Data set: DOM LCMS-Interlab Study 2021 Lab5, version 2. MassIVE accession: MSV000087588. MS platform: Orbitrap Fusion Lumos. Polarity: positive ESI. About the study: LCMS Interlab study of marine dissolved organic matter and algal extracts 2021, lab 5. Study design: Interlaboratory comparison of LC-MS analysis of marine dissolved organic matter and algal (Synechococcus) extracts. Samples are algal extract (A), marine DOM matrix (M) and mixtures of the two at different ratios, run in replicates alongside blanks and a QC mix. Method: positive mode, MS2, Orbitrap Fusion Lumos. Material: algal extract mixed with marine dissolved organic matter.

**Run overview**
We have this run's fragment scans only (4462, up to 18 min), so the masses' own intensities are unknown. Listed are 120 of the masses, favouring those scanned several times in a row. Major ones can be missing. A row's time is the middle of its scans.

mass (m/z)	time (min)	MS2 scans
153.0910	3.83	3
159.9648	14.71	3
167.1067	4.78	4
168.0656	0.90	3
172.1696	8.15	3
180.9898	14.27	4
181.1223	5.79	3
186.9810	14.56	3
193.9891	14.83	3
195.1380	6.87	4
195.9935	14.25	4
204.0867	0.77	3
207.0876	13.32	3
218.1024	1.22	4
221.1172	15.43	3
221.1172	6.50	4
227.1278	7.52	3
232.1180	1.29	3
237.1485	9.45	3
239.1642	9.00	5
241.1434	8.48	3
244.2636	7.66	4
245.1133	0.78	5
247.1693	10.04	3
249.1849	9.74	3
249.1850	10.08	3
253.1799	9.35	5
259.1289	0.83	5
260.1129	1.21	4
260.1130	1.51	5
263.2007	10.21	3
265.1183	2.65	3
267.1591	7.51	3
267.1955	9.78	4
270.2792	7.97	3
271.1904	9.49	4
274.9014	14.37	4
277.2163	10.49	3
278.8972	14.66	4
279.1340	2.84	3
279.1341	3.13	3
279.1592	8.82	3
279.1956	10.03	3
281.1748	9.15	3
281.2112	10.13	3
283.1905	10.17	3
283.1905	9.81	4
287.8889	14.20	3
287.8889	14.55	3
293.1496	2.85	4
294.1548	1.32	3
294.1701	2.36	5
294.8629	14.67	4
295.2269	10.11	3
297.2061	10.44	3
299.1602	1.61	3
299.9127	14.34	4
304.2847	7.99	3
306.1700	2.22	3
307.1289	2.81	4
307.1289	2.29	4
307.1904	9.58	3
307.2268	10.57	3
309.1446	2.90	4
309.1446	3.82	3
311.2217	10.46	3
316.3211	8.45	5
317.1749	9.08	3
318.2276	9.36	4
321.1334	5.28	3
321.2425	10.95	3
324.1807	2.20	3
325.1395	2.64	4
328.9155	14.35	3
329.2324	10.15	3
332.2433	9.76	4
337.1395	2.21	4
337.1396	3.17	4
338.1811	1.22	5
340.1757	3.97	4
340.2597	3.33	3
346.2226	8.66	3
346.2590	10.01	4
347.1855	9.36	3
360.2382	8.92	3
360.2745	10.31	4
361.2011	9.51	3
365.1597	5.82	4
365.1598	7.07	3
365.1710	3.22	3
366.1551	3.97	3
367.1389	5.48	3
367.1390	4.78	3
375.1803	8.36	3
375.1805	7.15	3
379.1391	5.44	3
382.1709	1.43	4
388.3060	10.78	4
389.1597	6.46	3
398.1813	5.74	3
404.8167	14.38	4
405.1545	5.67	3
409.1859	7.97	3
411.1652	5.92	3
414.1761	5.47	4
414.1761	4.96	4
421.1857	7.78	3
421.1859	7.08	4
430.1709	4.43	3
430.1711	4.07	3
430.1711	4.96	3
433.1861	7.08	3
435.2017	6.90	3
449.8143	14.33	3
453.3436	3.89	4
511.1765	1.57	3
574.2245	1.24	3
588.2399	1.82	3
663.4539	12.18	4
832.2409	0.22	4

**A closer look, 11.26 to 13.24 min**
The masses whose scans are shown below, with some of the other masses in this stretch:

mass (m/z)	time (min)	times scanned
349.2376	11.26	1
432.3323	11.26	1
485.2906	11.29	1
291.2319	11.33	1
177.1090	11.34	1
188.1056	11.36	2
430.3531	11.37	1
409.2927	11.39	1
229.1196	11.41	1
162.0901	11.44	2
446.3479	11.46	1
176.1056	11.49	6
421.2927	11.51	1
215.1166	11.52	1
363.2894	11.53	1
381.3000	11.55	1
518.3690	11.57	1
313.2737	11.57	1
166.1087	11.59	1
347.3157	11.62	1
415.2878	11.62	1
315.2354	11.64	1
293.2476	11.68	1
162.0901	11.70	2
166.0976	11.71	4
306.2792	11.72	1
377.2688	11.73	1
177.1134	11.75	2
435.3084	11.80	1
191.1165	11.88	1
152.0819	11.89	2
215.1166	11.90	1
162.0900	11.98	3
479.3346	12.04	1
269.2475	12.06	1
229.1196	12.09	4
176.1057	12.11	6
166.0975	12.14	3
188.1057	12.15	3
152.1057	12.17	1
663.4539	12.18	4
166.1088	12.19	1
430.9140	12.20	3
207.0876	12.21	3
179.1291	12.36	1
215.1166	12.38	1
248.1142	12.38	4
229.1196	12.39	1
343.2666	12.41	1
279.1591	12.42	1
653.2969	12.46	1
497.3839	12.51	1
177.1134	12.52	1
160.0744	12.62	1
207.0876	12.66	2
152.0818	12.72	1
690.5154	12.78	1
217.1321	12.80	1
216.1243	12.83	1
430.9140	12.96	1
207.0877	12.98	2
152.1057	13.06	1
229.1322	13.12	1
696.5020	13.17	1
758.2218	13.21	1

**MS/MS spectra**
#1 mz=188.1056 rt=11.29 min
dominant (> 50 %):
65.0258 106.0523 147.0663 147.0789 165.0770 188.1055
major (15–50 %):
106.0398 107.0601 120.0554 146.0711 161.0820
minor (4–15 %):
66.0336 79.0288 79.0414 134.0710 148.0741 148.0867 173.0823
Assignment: Low-mass fragments fit 173.0823 C9H9N4+, 161.0820 C8H9N4+, 148.0867 C8H10N3+, 147.0663 C7H7N4+, 146.0711 C8H8N3+, 134.0710 C7H8N3+, 120.0554 C6H6N3+, 66.0336 C4H4N+.

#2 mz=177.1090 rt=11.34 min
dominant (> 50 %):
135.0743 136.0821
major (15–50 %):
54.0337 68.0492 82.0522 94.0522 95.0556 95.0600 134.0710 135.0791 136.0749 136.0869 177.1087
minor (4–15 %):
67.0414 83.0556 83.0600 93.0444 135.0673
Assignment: Low-mass fragments fit 95.0600 C5H7N2+, 83.0600 C4H7N2+, 68.0492 C4H6N+, 54.0337 C3H4N+.

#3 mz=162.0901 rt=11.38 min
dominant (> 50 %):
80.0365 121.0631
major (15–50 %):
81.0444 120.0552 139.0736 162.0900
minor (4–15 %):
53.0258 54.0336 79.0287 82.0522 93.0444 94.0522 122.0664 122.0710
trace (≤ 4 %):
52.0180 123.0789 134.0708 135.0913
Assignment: Low-mass fragments fit 122.0710 C6H8N3+, 120.0552 C6H6N3+, 93.0444 C5H5N2+, 54.0336 C3H4N+.

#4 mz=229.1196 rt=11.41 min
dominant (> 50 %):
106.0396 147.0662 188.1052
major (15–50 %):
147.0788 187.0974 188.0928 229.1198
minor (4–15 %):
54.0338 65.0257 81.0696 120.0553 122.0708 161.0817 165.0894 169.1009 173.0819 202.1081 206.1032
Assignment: Tentative composition C11H13N6+. (p = 0.57).
Peak assignments: 54.0338: C3H4N+; 81.0696: C6H9+; 106.0396: C5H4N3+; 120.0553: C6H6N3+; 122.0708: C6H8N3+; 147.0662: C7H7N4+ (C4H6N2 lost); 147.0788: C8H9N3+•; 161.0817: C8H9N4+ (C3H4N2 lost); 173.0819: C9H9N4+ (C2H4N2 lost); 187.0974: C10H11N4+ (CH2N2 lost); 188.0928: C9H10N5+ (C2H3N lost); 188.1052: C10H12N4+•; 202.1081: C10H12N5+ (HCN lost); 229.1198: C11H13N6+ precursor

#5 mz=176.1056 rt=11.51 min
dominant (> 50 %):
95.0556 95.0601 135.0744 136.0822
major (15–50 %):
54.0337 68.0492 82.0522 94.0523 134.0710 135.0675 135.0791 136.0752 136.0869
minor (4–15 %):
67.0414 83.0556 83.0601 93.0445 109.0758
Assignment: Low-mass fragments fit 136.0869 C7H10N3+, 134.0710 C7H8N3+, 109.0758 C6H9N2+, 68.0492 C4H6N+, 54.0337 C3H4N+.

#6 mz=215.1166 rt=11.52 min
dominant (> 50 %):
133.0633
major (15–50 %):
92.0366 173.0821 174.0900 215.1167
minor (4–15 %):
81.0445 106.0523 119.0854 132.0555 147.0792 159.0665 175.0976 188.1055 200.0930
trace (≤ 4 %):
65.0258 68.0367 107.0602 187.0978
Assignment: Low-mass fragments fit 173.0821 C9H9N4+, 159.0665 C8H7N4+, 81.0445 C4H5N2+.

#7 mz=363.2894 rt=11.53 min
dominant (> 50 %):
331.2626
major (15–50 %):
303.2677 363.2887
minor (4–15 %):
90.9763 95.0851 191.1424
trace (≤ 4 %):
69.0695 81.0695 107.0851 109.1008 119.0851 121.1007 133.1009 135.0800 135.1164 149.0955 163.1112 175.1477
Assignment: C23H39O3+; most likely C23H38O3 as [M+H]+. No structure assigned. (p = 0.89).
Peak assignments: 95.0851: C7H11+; 191.1424: C13H19O+; 303.2677: C21H35O+ (C2H4O2 lost); 331.2626: C22H35O2+ (CH4O lost); 363.2887: C23H39O3+ precursor

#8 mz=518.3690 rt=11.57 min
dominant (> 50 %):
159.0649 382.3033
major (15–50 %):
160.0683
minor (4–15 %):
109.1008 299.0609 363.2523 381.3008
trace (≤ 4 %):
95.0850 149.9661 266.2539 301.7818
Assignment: [M+NH4]+ of C27H48O8; a weak lead is 2,3-diacetyloxypropyl 12-acetyloxyoctadecanoate, CCCCCCC(CCCCCCCCCCC(=O)OCC(COC(C)=O)OC(C)=O)OC(C)=O or something close to it. This scan alone may not settle the call. (p = 0.51).
Peak assignments: 109.1008: C8H13+; 159.0649: C7H11O4+
Structure candidates for C27H48O8 [M+NH4]+, most likely first: 2,3-diacetyloxypropyl 12-acetyloxyoctadecanoate, CCCCCCC(CCCCCCCCCCC(=O)OCC(COC(C)=O)OC(C)=O)OC(C)=O, p=0.35; 1,3-diacetyloxypropan-2-yl 12-acetyloxyoctadecanoate, CCCCCCC(CCCCCCCCCCC(=O)OC(COC(C)=O)COC(C)=O)OC(C)=O, p=0.06; 2,3-diacetyloxypropyl 10-acetyloxyoctadecanoate, CCCCCCCCC(CCCCCCCCC(=O)OCC(COC(C)=O)OC(C)=O)OC(C)=O, p=0.03; other, p=0.56

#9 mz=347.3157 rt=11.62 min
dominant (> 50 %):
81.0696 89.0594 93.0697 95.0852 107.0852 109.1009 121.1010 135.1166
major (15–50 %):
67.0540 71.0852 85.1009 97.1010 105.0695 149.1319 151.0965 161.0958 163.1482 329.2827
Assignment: C20H43O4+; most likely C20H42O4 as [M+H]+. No structure assigned. This scan alone may not settle the call. (p = 0.89).
Peak assignments: 67.0540: C5H7+; 71.0852: C5H11+; 81.0696: C6H9+; 85.1009: C6H13+; 93.0697: C7H9+; 95.0852: C7H11+; 97.1010: C7H13+; 105.0695: C8H9+; 107.0852: C8H11+; 109.1009: C8H13+; 121.1010: C9H13+; 135.1166: C10H15+; 149.1319: C11H17+; 151.0965: C6H15O4+; 163.1482: C12H19+

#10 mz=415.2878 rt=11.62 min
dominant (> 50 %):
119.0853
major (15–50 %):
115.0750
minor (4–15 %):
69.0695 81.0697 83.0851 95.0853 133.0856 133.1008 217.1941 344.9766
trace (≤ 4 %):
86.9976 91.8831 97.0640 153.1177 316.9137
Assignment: Tentative formulas, best first: C23H43O4S+, score 0.76; C26H40ClN2+, score 0.10. The first would be C23H42O4S as [M+H]+. Assuming C23H43O4S+: fragments: 217.1941 C16H25+, 133.1008 C10H13+, 119.0853 C9H11+, 115.0750 C6H11O2+, 95.0853 C7H11+, 83.0851 C6H11+, 81.0697 C6H9+, 69.0695 C5H9+.

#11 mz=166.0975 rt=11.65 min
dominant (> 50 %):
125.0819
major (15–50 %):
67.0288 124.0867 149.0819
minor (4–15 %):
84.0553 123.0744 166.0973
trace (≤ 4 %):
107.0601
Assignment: Tentative composition C8H12N3O+. This spectrum alone may not be enough to confirm it. Much of the strong signal is not assigned to this ion.

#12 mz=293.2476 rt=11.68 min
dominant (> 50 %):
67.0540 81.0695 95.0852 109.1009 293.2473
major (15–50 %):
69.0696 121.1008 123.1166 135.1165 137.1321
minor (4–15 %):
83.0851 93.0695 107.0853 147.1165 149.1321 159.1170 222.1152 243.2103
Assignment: A weak lead: FA 18:3 methyl ester, C19H32O2, [M+H]+. (p = 0.83).
Peak assignments: 67.0540: C5H7+; 69.0696: C5H9+; 81.0695: C6H9+; 83.0851: C6H11+; 93.0695: C7H9+; 95.0852: C7H11+; 107.0853: C8H11+; 109.1009: C8H13+; 121.1008: C9H13+; 123.1166: C9H15+; 135.1165: C10H15+; 137.1321: C10H17+; 147.1165: C11H15+; 149.1321: C11H17+; 159.1170: C12H15+; 243.2103: C18H27+; 293.2473: C19H33O2+ precursor

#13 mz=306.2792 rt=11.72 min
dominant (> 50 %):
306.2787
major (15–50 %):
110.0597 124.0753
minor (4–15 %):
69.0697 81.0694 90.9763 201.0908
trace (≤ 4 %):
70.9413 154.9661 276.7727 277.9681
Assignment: C20H36NO+; most likely C20H35NO as [M+H]+. No structure assigned. (p = 0.72).
Peak assignments: 69.0697: C5H9+; 81.0694: C6H9+; 110.0597: C6H8NO+; 124.0753: C7H10NO+; 306.2787: C20H36NO+ precursor
Structure candidates for C20H35NO [M+H]+, most likely first: 4-(tetradecylamino)phenol, CCCCCCCCCCCCCCNc1ccc(O)cc1, p=0.25; 4-(12-methyltridecylamino)phenol, CC(C)CCCCCCCCCCCNc1ccc(O)cc1, p=0.07; 2-heptadeca-1,3-dienyl-4,5-dihydro-1,3-oxazole, CCCCCCCCCCCCCC=CC=CC1=NCCO1, p=0.03; other, p=0.65

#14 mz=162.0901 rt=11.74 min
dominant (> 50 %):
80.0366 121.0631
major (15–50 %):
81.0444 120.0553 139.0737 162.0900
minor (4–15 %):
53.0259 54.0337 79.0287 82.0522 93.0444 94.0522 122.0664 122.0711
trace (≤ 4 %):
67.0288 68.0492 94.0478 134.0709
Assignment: Low-mass fragments fit 122.0711 C6H8N3+, 120.0553 C6H6N3+, 93.0444 C5H5N2+, 54.0337 C3H4N+.

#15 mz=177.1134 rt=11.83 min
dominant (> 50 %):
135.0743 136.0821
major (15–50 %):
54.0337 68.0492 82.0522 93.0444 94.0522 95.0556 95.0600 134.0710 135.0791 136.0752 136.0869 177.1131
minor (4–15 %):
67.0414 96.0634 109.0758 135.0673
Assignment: Tentative composition C9H13N4+. (p = 0.82).
Peak assignments: 54.0337: C3H4N+; 68.0492: C4H6N+; 93.0444: C5H5N2+ (C4H8N2 lost); 94.0522: C5H6N2+•; 95.0600: C5H7N2+ (C4H6N2 lost); 109.0758: C6H9N2+ (C3H4N2 lost); 134.0710: C7H8N3+ (C2H5N lost); 135.0791: C7H9N3+•; 136.0869: C7H10N3+ (C2H3N lost); 177.1131: C9H13N4+ precursor

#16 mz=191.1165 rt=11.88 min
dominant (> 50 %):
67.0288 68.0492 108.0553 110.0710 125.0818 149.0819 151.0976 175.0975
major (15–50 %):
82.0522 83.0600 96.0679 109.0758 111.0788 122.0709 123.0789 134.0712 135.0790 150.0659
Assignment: Low-mass fragments fit 151.0976 C7H11N4+, 149.0819 C7H9N4+, 134.0712 C7H8N3+, 125.0818 C5H9N4+, 122.0709 C6H8N3+, 109.0758 C6H9N2+, 83.0600 C4H7N2+, 68.0492 C4H6N+, 67.0288 C3H3N2+.

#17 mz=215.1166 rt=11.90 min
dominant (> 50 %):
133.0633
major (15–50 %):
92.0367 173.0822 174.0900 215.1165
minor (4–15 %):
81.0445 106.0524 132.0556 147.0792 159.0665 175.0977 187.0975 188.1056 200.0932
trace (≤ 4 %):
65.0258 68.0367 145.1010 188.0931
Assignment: Mass differences fit HCN to 188.1056. Low-mass fragments fit 173.0822 C9H9N4+, 159.0665 C8H7N4+, 81.0445 C4H5N2+.

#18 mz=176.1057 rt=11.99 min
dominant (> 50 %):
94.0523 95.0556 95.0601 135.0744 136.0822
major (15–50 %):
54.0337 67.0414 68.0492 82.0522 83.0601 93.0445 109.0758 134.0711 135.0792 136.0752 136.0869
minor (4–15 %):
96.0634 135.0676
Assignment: Low-mass fragments fit 136.0869 C7H10N3+, 134.0711 C7H8N3+, 109.0758 C6H9N2+, 68.0492 C4H6N+, 54.0337 C3H4N+.

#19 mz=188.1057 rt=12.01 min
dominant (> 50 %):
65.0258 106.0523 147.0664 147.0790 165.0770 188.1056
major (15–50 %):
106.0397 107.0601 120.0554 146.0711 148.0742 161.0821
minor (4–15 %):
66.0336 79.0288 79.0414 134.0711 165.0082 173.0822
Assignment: Low-mass fragments fit 173.0822 C9H9N4+, 161.0821 C8H9N4+, 147.0664 C7H7N4+, 146.0711 C8H8N3+, 134.0711 C7H8N3+, 120.0554 C6H6N3+, 66.0336 C4H4N+.

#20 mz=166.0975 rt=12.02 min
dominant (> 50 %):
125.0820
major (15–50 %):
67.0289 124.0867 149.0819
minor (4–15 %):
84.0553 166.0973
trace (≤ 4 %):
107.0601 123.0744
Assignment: Tentative composition C8H12N3O+. This spectrum alone may not be enough to confirm it. Much of the strong signal is not assigned to this ion.

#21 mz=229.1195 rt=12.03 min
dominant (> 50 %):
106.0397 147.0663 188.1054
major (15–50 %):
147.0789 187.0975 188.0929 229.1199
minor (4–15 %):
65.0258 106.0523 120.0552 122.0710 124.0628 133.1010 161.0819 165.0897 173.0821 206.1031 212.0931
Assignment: Tentative composition C11H13N6+. (p = 0.57).
Peak assignments: 65.0258: C4H3N+•; 106.0397: C5H4N3+; 106.0523: C6H6N2+•; 120.0552: C6H6N3+; 122.0710: C6H8N3+; 147.0663: C7H7N4+ (C4H6N2 lost); 147.0789: C8H9N3+•; 161.0819: C8H9N4+ (C3H4N2 lost); 173.0821: C9H9N4+ (C2H4N2 lost); 187.0975: C10H11N4+ (CH2N2 lost); 188.0929: C9H10N5+ (C2H3N lost); 188.1054: C10H12N4+•; 212.0931: C11H10N5+ (NH3 lost); 229.1199: C11H13N6+ precursor

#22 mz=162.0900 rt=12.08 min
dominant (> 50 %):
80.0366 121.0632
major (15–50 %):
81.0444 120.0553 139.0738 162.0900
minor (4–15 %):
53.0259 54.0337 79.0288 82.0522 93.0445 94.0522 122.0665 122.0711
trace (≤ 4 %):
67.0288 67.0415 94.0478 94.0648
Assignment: Low-mass fragments fit 122.0711 C6H8N3+, 120.0553 C6H6N3+, 93.0445 C5H5N2+, 54.0337 C3H4N+.

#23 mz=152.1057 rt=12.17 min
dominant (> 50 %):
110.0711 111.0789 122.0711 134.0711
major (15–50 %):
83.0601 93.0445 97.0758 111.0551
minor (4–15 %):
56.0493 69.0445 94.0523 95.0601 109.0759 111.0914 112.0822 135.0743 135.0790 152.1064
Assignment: Low-mass fragments fit 122.0711 C6H8N3+, 111.0914 C6H11N2+, 110.0711 C5H8N3+, 109.0759 C6H9N2+, 97.0758 C5H9N2+, 95.0601 C5H7N2+, 93.0445 C5H5N2+, 83.0601 C4H7N2+, 56.0493 C3H6N+. Possible markers: 110.0711 (histidine immonium).

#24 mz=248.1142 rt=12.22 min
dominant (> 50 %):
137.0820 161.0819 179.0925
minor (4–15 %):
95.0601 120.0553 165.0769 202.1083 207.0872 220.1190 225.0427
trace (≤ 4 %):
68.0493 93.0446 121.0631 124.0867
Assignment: Tentative composition C11H14N5O2+. (p = 0.61).
Peak assignments: 95.0601: C5H7N2+; 120.0553: C6H6N3+; 137.0820: C6H9N4+; 161.0819: C8H9N4+ (C3H5NO2 lost); 165.0769: C7H9N4O+ (C4H5NO lost); 179.0925: C8H11N4O+ (C3H3NO lost); 202.1083: C10H12N5+ (CH2O2 lost); 207.0872: C9H11N4O2+ (C2H3N lost); 220.1190: C10H14N5O+ (CO lost)

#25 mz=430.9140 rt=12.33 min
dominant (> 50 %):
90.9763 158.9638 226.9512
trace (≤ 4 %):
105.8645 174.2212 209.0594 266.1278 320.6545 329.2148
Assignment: Likely salt cluster ion. (p = 0.84)

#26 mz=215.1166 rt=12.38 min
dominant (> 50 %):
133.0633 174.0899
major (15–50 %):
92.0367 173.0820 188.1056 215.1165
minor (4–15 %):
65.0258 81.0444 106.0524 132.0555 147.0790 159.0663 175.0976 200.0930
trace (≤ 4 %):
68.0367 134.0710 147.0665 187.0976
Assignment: Mass differences fit HCN to 188.1056. Low-mass fragments fit 173.0820 C9H9N4+, 159.0663 C8H7N4+, 81.0444 C4H5N2+.

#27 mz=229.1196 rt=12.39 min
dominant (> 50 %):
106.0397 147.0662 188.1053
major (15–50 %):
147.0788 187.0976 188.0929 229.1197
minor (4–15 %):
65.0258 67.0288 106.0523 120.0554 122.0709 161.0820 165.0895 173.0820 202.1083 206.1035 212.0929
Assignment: Tentative composition C11H13N6+. (p = 0.57).
Peak assignments: 67.0288: C3H3N2+; 106.0397: C5H4N3+; 106.0523: C6H6N2+•; 120.0554: C6H6N3+; 122.0709: C6H8N3+; 147.0662: C7H7N4+ (C4H6N2 lost); 147.0788: C8H9N3+•; 161.0820: C8H9N4+ (C3H4N2 lost); 173.0820: C9H9N4+ (C2H4N2 lost); 187.0976: C10H11N4+ (CH2N2 lost); 188.0929: C9H10N5+ (C2H3N lost); 188.1053: C10H12N4+•; 202.1083: C10H12N5+ (HCN lost); 212.0929: C11H10N5+ (NH3 lost); 229.1197: C11H13N6+ precursor

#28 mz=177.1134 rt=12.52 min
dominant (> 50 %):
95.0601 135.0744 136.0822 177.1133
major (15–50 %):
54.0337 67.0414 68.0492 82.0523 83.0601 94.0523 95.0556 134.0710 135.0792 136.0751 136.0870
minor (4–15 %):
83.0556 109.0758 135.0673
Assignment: Tentative composition C9H13N4+. (p = 0.82).
Peak assignments: 54.0337: C3H4N+; 68.0492: C4H6N+; 83.0601: C4H7N2+ (C5H6N2 lost); 94.0523: C5H6N2+•; 95.0601: C5H7N2+ (C4H6N2 lost); 109.0758: C6H9N2+ (C3H4N2 lost); 134.0710: C7H8N3+ (C2H5N lost); 135.0792: C7H9N3+•; 136.0870: C7H10N3+ (C2H3N lost); 177.1133: C9H13N4+ precursor

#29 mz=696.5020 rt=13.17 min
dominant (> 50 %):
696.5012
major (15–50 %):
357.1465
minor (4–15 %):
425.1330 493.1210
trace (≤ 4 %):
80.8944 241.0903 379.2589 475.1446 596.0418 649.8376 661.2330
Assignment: The ion is C37H71NNaO9+. This ion alone may not settle the call.

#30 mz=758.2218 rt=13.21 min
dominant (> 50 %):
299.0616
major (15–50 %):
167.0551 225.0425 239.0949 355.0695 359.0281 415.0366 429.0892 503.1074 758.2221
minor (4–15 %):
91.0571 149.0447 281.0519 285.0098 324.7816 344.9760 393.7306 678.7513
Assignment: Likely siloxane background ion. (p = 0.95)

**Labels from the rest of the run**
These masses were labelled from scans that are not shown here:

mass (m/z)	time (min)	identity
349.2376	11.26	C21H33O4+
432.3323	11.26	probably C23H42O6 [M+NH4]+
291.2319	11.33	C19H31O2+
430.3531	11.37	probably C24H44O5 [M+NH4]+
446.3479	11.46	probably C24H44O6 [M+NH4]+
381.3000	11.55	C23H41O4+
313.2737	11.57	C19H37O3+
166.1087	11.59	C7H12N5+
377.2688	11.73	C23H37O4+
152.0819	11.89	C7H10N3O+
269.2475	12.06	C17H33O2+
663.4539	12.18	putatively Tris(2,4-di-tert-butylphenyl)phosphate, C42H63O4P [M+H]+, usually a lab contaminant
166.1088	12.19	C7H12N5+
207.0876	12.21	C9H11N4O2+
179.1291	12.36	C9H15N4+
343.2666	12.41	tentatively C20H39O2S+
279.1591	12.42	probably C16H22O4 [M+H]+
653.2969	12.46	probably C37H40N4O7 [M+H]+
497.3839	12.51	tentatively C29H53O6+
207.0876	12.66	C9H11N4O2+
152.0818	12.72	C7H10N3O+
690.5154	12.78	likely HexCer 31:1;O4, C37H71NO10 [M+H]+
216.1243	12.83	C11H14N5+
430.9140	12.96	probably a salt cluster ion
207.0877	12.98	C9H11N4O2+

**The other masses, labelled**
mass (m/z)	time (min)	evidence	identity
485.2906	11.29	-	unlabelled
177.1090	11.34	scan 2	unlabelled
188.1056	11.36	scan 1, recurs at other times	unlabelled (perhaps background, or a peak's tail)
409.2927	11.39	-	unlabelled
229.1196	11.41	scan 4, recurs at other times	tentatively C11H13N6+ (perhaps background, or a peak's tail)
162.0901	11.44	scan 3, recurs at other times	unlabelled (perhaps background, or a peak's tail)
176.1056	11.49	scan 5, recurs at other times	unlabelled (perhaps background, or a peak's tail)
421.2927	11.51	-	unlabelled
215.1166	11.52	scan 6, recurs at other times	unlabelled (perhaps background, or a peak's tail)
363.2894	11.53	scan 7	probably C23H38O3 [M+H]+
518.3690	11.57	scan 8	tentatively 2,3-diacetyloxypropyl 12-acetyloxyoctadecanoate or an isomer, C27H48O8 [M+NH4]+
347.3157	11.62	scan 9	probably C20H42O4 [M+H]+
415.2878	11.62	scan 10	unlabelled
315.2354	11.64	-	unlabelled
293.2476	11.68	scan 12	tentatively FA 18:3 methyl ester, C19H32O2 [M+H]+
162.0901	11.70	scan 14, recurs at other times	unlabelled (perhaps background, or a peak's tail)
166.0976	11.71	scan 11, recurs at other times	tentatively C8H12N3O+ (the spectrum may be mixed) (perhaps background, or a peak's tail)
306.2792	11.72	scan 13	probably C20H35NO [M+H]+
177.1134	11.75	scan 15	tentatively C9H13N4+
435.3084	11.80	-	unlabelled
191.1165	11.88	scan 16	unlabelled
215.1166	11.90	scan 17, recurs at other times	unlabelled (perhaps background, or a peak's tail)
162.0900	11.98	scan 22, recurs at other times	unlabelled (perhaps background, or a peak's tail)
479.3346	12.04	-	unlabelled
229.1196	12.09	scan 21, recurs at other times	tentatively C11H13N6+ (perhaps background, or a peak's tail)
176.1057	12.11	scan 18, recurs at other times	unlabelled (perhaps background, or a peak's tail)
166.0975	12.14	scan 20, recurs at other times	tentatively C8H12N3O+ (the spectrum may be mixed) (perhaps background, or a peak's tail)
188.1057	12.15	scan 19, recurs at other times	unlabelled (perhaps background, or a peak's tail)
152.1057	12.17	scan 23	unlabelled
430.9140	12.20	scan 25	probably a salt cluster ion
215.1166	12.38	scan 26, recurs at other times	unlabelled (perhaps background, or a peak's tail)
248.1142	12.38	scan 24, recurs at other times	tentatively C11H14N5O2+ (perhaps background, or a peak's tail)
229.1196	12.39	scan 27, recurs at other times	tentatively C11H13N6+ (perhaps background, or a peak's tail)
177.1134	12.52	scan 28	tentatively C9H13N4+
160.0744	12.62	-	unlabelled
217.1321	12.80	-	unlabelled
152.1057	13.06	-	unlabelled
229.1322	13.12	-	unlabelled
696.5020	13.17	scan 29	probably C37H71NNaO9+
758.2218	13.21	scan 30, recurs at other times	probably a siloxane background ion (perhaps background, or a peak's tail)